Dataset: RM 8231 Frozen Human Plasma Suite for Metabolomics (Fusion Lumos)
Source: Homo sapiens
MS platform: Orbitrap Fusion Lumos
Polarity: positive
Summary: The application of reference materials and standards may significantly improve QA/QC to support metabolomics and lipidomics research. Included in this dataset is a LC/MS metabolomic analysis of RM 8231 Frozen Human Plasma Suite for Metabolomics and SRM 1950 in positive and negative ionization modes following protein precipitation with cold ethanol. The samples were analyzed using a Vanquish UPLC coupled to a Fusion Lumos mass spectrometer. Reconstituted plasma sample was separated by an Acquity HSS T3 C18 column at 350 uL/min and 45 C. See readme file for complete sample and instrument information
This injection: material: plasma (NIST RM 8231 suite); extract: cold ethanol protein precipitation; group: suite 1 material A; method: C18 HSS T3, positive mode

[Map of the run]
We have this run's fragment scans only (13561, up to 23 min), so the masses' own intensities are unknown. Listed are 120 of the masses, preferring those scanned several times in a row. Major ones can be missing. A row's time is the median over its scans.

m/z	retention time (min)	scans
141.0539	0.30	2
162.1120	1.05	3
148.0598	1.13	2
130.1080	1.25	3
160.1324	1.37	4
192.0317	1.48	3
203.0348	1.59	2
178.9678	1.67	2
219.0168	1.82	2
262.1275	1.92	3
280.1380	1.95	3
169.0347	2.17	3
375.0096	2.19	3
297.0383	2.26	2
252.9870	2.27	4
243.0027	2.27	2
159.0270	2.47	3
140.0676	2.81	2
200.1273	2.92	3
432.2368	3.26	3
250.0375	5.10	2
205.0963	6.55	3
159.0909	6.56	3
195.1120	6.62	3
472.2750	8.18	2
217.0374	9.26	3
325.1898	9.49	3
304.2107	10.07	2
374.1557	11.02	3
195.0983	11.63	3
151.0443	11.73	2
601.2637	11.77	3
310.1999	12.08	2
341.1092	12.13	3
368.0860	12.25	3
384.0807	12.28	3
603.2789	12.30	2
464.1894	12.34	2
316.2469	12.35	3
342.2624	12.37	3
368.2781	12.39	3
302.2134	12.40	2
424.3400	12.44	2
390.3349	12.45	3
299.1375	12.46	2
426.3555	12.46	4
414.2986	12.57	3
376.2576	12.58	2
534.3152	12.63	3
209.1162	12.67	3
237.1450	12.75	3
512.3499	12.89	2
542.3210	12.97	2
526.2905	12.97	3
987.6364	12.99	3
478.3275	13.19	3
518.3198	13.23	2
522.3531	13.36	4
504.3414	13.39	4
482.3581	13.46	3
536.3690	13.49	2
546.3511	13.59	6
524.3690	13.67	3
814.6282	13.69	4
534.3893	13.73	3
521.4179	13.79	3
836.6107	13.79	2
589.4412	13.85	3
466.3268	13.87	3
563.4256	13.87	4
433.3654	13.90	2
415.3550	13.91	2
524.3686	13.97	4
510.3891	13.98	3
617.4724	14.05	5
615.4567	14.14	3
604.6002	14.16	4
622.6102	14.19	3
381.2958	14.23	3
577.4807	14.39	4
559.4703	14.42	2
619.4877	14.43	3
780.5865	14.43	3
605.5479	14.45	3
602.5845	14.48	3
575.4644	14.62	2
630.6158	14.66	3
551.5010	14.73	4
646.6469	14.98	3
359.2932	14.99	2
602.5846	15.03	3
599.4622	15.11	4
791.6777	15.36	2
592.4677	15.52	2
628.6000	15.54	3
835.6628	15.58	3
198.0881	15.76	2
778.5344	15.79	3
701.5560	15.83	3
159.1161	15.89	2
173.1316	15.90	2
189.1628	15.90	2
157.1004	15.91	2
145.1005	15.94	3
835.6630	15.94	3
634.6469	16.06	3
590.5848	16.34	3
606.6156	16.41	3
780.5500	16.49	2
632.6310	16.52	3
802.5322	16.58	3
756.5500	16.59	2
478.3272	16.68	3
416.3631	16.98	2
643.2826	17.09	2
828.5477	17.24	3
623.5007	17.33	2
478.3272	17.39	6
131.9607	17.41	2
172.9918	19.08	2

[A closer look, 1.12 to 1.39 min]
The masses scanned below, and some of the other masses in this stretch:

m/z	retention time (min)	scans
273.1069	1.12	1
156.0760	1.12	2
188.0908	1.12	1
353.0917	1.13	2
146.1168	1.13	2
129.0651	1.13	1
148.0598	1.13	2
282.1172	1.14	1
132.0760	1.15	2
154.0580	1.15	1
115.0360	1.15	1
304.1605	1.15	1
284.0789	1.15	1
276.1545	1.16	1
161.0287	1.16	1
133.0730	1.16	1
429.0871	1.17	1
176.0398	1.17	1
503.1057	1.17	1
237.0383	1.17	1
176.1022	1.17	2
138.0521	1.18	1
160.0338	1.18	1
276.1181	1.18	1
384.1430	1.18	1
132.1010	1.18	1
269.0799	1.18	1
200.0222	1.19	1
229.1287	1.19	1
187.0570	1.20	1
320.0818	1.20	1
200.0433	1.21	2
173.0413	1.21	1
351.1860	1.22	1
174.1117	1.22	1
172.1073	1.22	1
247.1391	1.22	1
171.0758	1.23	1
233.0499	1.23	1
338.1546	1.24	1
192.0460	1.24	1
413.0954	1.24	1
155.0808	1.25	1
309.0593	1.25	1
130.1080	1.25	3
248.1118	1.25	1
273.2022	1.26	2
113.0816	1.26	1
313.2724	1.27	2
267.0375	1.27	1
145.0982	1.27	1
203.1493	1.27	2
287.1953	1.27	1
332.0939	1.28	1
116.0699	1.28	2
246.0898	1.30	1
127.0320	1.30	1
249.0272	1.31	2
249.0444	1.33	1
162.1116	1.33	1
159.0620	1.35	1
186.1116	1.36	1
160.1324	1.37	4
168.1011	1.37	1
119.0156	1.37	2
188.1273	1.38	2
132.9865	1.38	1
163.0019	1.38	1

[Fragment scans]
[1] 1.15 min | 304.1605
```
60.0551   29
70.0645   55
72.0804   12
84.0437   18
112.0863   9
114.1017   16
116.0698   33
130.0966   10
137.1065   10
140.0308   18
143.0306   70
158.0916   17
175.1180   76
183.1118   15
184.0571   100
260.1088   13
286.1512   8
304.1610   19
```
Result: Likely formula C11H21N5O5 ([M+H]+, ion C11H22N5O5+). Class: Carboxylic acids and derivatives. A better scan would help confirm this.
Annotated peaks:
  70.0645 = C4H8N+
  72.0804 = C4H10N+
  84.0437 = C4H6NO+
  112.0863 = C5H10N3+
  114.1017 = C5H12N3+
  116.0698 = C5H10NO2+
  130.0966 = C5H12N3O+
  137.1065 = C8H13N2+
  143.0306 = C4H5N3O3+•
  158.0916 = C6H12N3O2+
  175.1180 = C6H15N4O2+
  183.1118 = C9H15N2O2+
  184.0571 = C6H8N4O3+•
  260.1088 = C9H16N4O5+•
  304.1610 = precursor
Structure candidates for C11H21N5O5 [M+H]+, most likely first:
  gamma-Glutamylarginine, N=C(N)NCCCC(NC(=O)CCC(N)C(=O)O)C(=O)O 0.36
  other 0.64

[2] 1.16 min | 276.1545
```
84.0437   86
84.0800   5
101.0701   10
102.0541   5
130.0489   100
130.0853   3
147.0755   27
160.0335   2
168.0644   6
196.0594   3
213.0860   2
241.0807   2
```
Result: Tentative composition C11H22N3O5+. Class: Carboxylic acids and derivatives.
Annotated peaks:
  84.0437 = C4H6NO+
  84.0800 = C5H10N+
  101.0701 = C4H9N2O+
  102.0541 = C4H8NO2+
  130.0489 = C5H8NO3+
  147.0755 = C5H11N2O3+
  168.0644 = C8H10NO3+

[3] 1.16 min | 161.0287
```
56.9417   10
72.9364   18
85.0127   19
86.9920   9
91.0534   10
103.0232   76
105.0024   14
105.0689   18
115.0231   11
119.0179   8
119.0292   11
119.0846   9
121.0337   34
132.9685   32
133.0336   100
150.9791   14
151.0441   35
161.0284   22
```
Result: Precursor loses CO to 133.0336, CH2O2 to 115.0231.

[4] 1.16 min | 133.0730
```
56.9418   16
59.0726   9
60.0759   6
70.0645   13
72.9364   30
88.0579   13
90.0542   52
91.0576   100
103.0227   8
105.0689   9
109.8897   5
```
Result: Low-mass fragments fit 90.0542 C3H8NO2+, 70.0645 C4H8N+.

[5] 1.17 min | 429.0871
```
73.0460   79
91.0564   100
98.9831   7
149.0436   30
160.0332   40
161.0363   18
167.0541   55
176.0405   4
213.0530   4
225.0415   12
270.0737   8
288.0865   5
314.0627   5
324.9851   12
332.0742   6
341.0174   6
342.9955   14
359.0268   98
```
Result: Reads as siloxane background ion.

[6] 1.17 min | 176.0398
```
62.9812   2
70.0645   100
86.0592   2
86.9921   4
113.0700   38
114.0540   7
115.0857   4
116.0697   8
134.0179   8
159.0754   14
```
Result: Not annotated.

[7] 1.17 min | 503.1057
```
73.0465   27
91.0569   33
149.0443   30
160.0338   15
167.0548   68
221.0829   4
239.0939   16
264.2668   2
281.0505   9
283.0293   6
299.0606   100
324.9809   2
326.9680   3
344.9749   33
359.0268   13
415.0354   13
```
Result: Reads as siloxane background ion.

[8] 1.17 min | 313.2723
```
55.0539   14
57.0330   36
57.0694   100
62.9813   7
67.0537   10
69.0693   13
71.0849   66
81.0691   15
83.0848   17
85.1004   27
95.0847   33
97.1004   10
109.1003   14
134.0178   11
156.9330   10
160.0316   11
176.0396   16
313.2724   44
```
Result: Probably MG 16:0, C19H38O4, as [M+H-H2O]+.
Annotated peaks:
  55.0539 = C4H7+
  57.0330 = C3H5O+
  57.0694 = C4H9+
  67.0537 = C5H7+
  69.0693 = C5H9+
  71.0849 = C5H11+
  81.0691 = C6H9+
  83.0848 = C6H11+
  85.1004 = C6H13+
  95.0847 = C7H11+
  97.1004 = C7H13+
  109.1003 = C8H13+
  313.2724 = precursor

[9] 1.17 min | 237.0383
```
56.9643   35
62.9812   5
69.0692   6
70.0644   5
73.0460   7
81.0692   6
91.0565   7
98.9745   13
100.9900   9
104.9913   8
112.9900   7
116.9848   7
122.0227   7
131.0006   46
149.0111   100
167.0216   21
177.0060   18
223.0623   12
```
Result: Low-mass fragments fit 81.0692 C6H9+.

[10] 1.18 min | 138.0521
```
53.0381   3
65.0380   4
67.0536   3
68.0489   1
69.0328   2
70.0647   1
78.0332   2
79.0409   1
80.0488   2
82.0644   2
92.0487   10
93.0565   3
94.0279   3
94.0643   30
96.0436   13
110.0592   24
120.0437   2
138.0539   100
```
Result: Low-mass fragments fit 110.0592 C6H8NO+, 96.0436 C5H6NO+, 94.0643 C6H8N+, 94.0279 C5H4NO+, 82.0644 C5H8N+, 69.0328 C4H5O+, 67.0536 C5H7+, 53.0381 C4H5+.

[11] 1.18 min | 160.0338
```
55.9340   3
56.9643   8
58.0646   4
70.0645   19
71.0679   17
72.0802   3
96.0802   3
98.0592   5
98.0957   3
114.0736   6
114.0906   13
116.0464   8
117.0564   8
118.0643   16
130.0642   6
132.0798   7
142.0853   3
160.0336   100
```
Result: Not annotated.

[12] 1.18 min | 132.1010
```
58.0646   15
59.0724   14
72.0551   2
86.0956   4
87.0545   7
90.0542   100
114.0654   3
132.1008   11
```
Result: Likely formula C6H13NO2 ([M+H]+, ion C6H14NO2+).
Annotated peaks:
  58.0646 = C3H8N+
  90.0542 = C3H8NO2+
  132.1008 = precursor

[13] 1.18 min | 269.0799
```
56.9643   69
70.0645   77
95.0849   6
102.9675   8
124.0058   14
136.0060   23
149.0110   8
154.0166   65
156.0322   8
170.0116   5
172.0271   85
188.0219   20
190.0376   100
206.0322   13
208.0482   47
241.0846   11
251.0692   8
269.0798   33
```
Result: Reads as calcium adduct ion (CaC10H17N2O4+).

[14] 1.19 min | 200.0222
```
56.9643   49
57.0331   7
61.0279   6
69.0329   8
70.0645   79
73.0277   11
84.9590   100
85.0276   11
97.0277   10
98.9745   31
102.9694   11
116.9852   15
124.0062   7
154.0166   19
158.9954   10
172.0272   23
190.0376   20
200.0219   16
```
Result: Reads as calcium adduct ion (CaC6H10NO4+).

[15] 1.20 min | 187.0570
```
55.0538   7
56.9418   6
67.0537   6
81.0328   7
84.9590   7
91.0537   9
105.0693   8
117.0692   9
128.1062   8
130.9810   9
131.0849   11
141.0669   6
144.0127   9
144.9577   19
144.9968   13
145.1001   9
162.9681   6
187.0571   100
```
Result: Low-mass fragments fit 55.0538 C4H7+.

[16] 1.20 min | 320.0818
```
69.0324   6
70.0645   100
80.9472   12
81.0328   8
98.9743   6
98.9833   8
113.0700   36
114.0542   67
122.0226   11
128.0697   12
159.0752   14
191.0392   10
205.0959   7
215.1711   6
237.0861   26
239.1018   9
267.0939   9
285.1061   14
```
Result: Candidate ion formulas, none certain: C9H14N5O8+, score 0.13. Precursor loses C5H7NO3 to 191.0392. Low-mass fragments fit 114.0542 C5H8NO2+, 113.0700 C5H9N2O+, 81.0328 C5H5O+, 70.0645 C4H8N+.

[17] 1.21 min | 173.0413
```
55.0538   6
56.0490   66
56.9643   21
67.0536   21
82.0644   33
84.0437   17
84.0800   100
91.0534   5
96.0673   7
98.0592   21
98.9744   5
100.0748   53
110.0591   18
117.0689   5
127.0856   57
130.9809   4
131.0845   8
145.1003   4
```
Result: Unassigned.

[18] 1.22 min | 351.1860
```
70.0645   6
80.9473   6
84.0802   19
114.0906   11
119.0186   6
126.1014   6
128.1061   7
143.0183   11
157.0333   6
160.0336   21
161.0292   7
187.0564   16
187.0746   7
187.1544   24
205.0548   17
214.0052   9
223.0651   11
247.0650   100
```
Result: Low-mass fragments fit 128.1061 C7H14NO+, 126.1014 C6H12N3+, 114.0906 C6H12NO+, 84.0802 C5H10N+, 70.0645 C4H8N+.

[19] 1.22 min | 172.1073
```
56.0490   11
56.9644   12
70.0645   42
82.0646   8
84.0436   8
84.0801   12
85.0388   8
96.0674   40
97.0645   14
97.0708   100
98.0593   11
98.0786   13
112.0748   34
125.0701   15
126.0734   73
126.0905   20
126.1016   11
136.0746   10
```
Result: Composition C7H14N3O2+; not identified further. A better scan would help confirm this.

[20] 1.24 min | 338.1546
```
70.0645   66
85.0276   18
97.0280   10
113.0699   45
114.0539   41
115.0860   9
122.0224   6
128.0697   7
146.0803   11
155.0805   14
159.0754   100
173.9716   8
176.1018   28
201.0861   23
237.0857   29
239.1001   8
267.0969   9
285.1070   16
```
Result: Tentatively NC(=O)NCCCC(NC1OC(CO)C(O)C(O)C1O)C(=O)O or a related isomer (C12H23N3O8, [M+H]+). Class: Carboxylic acids and derivatives.
Annotated peaks:
  70.0645 = C4H8N+
  85.0276 = C4H5O2+
  97.0280 = C5H5O2+
  113.0699 = C5H9N2O+
  114.0539 = C5H8NO2+
  115.0860 = C5H11N2O+
  122.0224 = C6H4NO2+
  128.0697 = C6H10NO2+
  146.0803 = C6H12NO3+
  155.0805 = C7H11N2O2+
  159.0754 = C6H11N2O3+
  176.1018 = C6H14N3O3+
  201.0861 = C8H13N2O4+
  237.0857 = C11H13N2O4+
  239.1001 = C11H15N2O4+
  285.1070 = C12H17N2O6+
Structure candidates for C12H23N3O8 [M+H]+, most likely first:
  NC(=O)NCCCC(NC1OC(CO)C(O)C(O)C1O)C(=O)O 0.41
  NC(=O)NCCCC(NC1(CO)OC(CO)C(O)C1O)C(=O)O 0.05
  NC(=O)NCCCC(NCC1(O)OC(CO)C(O)C1O)C(=O)O (in silico) 0.03
  other 0.51

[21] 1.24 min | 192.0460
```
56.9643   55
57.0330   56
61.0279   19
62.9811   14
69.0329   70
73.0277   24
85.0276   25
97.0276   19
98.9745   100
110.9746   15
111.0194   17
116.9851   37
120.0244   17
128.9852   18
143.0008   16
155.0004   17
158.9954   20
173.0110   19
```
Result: Low-mass fragments fit 61.0279 C2H5O2+.

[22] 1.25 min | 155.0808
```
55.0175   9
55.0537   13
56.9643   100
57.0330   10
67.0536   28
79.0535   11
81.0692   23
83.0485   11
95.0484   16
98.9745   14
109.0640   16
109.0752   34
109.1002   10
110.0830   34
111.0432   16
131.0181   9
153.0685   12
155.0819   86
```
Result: Precursor loses CH2O2 to 109.0752. Low-mass fragments fit 111.0432 C6H7O2+, 109.0752 C6H9N2+, 109.0640 C7H9O+, 95.0484 C6H7O+, 83.0485 C5H7O+, 81.0692 C6H9+, 79.0535 C6H7+, 67.0536 C5H7+, 57.0330 C3H5O+, 55.0537 C4H7+, 55.0175 C3H3O+.

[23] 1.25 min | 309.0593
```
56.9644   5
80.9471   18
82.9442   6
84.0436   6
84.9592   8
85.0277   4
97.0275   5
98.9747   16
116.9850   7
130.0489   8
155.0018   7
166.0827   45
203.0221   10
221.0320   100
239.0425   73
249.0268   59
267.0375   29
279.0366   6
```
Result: Low-mass fragments fit 130.0489 C5H8NO3+, 84.0436 C4H6NO+.

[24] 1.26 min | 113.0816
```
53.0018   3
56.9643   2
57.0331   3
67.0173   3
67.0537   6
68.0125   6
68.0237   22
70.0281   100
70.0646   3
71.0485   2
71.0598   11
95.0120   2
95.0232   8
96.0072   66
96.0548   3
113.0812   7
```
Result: Likely formula C4H8N4 ([M+H]+, ion C4H9N4+).

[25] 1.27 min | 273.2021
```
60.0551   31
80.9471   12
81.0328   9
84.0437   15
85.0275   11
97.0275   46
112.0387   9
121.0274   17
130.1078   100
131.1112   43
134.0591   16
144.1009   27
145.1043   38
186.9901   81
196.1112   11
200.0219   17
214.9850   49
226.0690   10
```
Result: Unknown.

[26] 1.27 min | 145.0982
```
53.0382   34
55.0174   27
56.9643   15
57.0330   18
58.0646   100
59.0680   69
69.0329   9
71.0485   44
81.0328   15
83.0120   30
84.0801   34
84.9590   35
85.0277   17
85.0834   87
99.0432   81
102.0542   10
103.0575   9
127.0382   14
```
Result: Low-mass fragments fit 102.0542 C4H8NO2+, 99.0432 C5H7O2+, 85.0277 C4H5O2+, 84.0801 C5H10N+, 71.0485 C4H7O+, 69.0329 C4H5O+, 58.0646 C3H8N+, 57.0330 C3H5O+, 55.0174 C3H3O+, 53.0382 C4H5+.

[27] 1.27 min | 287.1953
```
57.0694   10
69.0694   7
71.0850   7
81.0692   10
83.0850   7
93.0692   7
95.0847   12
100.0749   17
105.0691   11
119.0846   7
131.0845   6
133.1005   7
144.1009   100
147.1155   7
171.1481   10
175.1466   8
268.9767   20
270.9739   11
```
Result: Tentative composition C14H27N2O4+. A better scan would help confirm this.
Annotated peaks:
  57.0694 = C4H9+
  69.0694 = C5H9+
  71.0850 = C5H11+
  81.0692 = C6H9+
  83.0850 = C6H11+
  93.0692 = C7H9+
  95.0847 = C7H11+
  100.0749 = C5H10NO+
  105.0691 = C8H9+
  119.0846 = C9H11+
  131.0845 = C10H11+
  133.1005 = C10H13+
  144.1009 = C7H14NO2+
  147.1155 = C11H15+
  171.1481 = C9H19N2O+
  175.1466 = C13H19+

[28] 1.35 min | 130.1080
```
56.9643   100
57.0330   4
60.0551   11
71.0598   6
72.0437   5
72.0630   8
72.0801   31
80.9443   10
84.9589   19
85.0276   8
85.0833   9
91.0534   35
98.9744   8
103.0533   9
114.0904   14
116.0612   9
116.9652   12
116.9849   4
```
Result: Appears at about the same time as scan 24, and the two masses fit one molecule, C4H8N4, as [M+H]+ there and [M+NH4]+ here. That would make the ion C4H12N5+.

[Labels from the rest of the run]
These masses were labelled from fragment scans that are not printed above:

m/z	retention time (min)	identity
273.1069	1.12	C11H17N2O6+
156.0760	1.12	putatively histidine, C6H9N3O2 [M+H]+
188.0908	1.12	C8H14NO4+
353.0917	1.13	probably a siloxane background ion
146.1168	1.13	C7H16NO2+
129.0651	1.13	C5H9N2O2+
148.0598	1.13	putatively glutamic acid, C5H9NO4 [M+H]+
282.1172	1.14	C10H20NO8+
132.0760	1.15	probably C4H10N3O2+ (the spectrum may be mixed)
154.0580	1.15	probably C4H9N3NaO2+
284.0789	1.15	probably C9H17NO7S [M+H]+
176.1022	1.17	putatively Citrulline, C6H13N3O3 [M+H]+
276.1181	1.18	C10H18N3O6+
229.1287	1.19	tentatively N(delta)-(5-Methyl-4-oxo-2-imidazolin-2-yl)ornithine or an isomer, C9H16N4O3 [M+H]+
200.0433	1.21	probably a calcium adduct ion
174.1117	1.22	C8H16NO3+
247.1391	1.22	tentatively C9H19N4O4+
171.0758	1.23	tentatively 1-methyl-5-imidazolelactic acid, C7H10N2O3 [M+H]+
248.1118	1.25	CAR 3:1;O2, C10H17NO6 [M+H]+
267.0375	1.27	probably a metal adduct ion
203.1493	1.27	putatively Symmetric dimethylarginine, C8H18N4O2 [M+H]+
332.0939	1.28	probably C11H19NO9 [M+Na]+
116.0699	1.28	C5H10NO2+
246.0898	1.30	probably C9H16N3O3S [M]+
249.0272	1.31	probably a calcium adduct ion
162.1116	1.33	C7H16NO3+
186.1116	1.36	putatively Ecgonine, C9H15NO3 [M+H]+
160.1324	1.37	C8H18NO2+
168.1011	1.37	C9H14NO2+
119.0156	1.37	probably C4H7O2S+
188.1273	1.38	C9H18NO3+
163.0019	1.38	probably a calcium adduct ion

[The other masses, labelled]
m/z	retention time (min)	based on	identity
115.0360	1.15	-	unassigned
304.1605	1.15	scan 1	probably C11H21N5O5 [M+H]+
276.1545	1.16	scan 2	tentatively C11H22N3O5+
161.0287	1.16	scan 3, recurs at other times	unassigned (perhaps background, or a peak's tail)
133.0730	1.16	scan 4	unassigned
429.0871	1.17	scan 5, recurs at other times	probably a siloxane background ion (perhaps background, or a peak's tail)
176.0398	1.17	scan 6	unassigned
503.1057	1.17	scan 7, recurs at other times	probably a siloxane background ion (perhaps background, or a peak's tail)
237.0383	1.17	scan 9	unassigned
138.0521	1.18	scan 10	unassigned
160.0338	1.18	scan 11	unassigned
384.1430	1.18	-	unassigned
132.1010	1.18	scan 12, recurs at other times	probably C6H13NO2 [M+H]+ (perhaps background, or a peak's tail)
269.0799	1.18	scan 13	probably a calcium adduct ion
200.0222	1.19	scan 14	probably a calcium adduct ion
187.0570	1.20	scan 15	unassigned
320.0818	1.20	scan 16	unassigned
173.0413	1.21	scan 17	unassigned
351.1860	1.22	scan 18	unassigned
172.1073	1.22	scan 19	probably C7H14N3O2+
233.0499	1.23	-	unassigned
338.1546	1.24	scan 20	tentatively NC(=O)NCCCC(NC1OC(CO)C(O)C(O)C1O)C(=O)O or an isomer, C12H23N3O8 [M+H]+
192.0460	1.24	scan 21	unassigned
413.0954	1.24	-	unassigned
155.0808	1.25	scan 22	unassigned
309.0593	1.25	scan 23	unassigned
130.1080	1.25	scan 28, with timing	probably [M+NH4]+ of the molecule that gives 113.0816 (C4H8N4)
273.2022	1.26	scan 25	unassigned
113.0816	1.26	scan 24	probably C4H8N4 [M+H]+
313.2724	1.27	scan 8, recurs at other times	likely MG 16:0, C19H38O4 [M+H-H2O]+ (perhaps background, or a peak's tail)
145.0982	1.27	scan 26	unassigned
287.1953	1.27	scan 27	tentatively C14H27N2O4+
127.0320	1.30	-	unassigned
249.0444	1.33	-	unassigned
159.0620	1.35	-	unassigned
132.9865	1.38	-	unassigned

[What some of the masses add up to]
- At 1.26 min, 2 masses probably come from one molecule, C4H8N4: 113.0816 [M+H]+ and 130.1080 [M+NH4]+.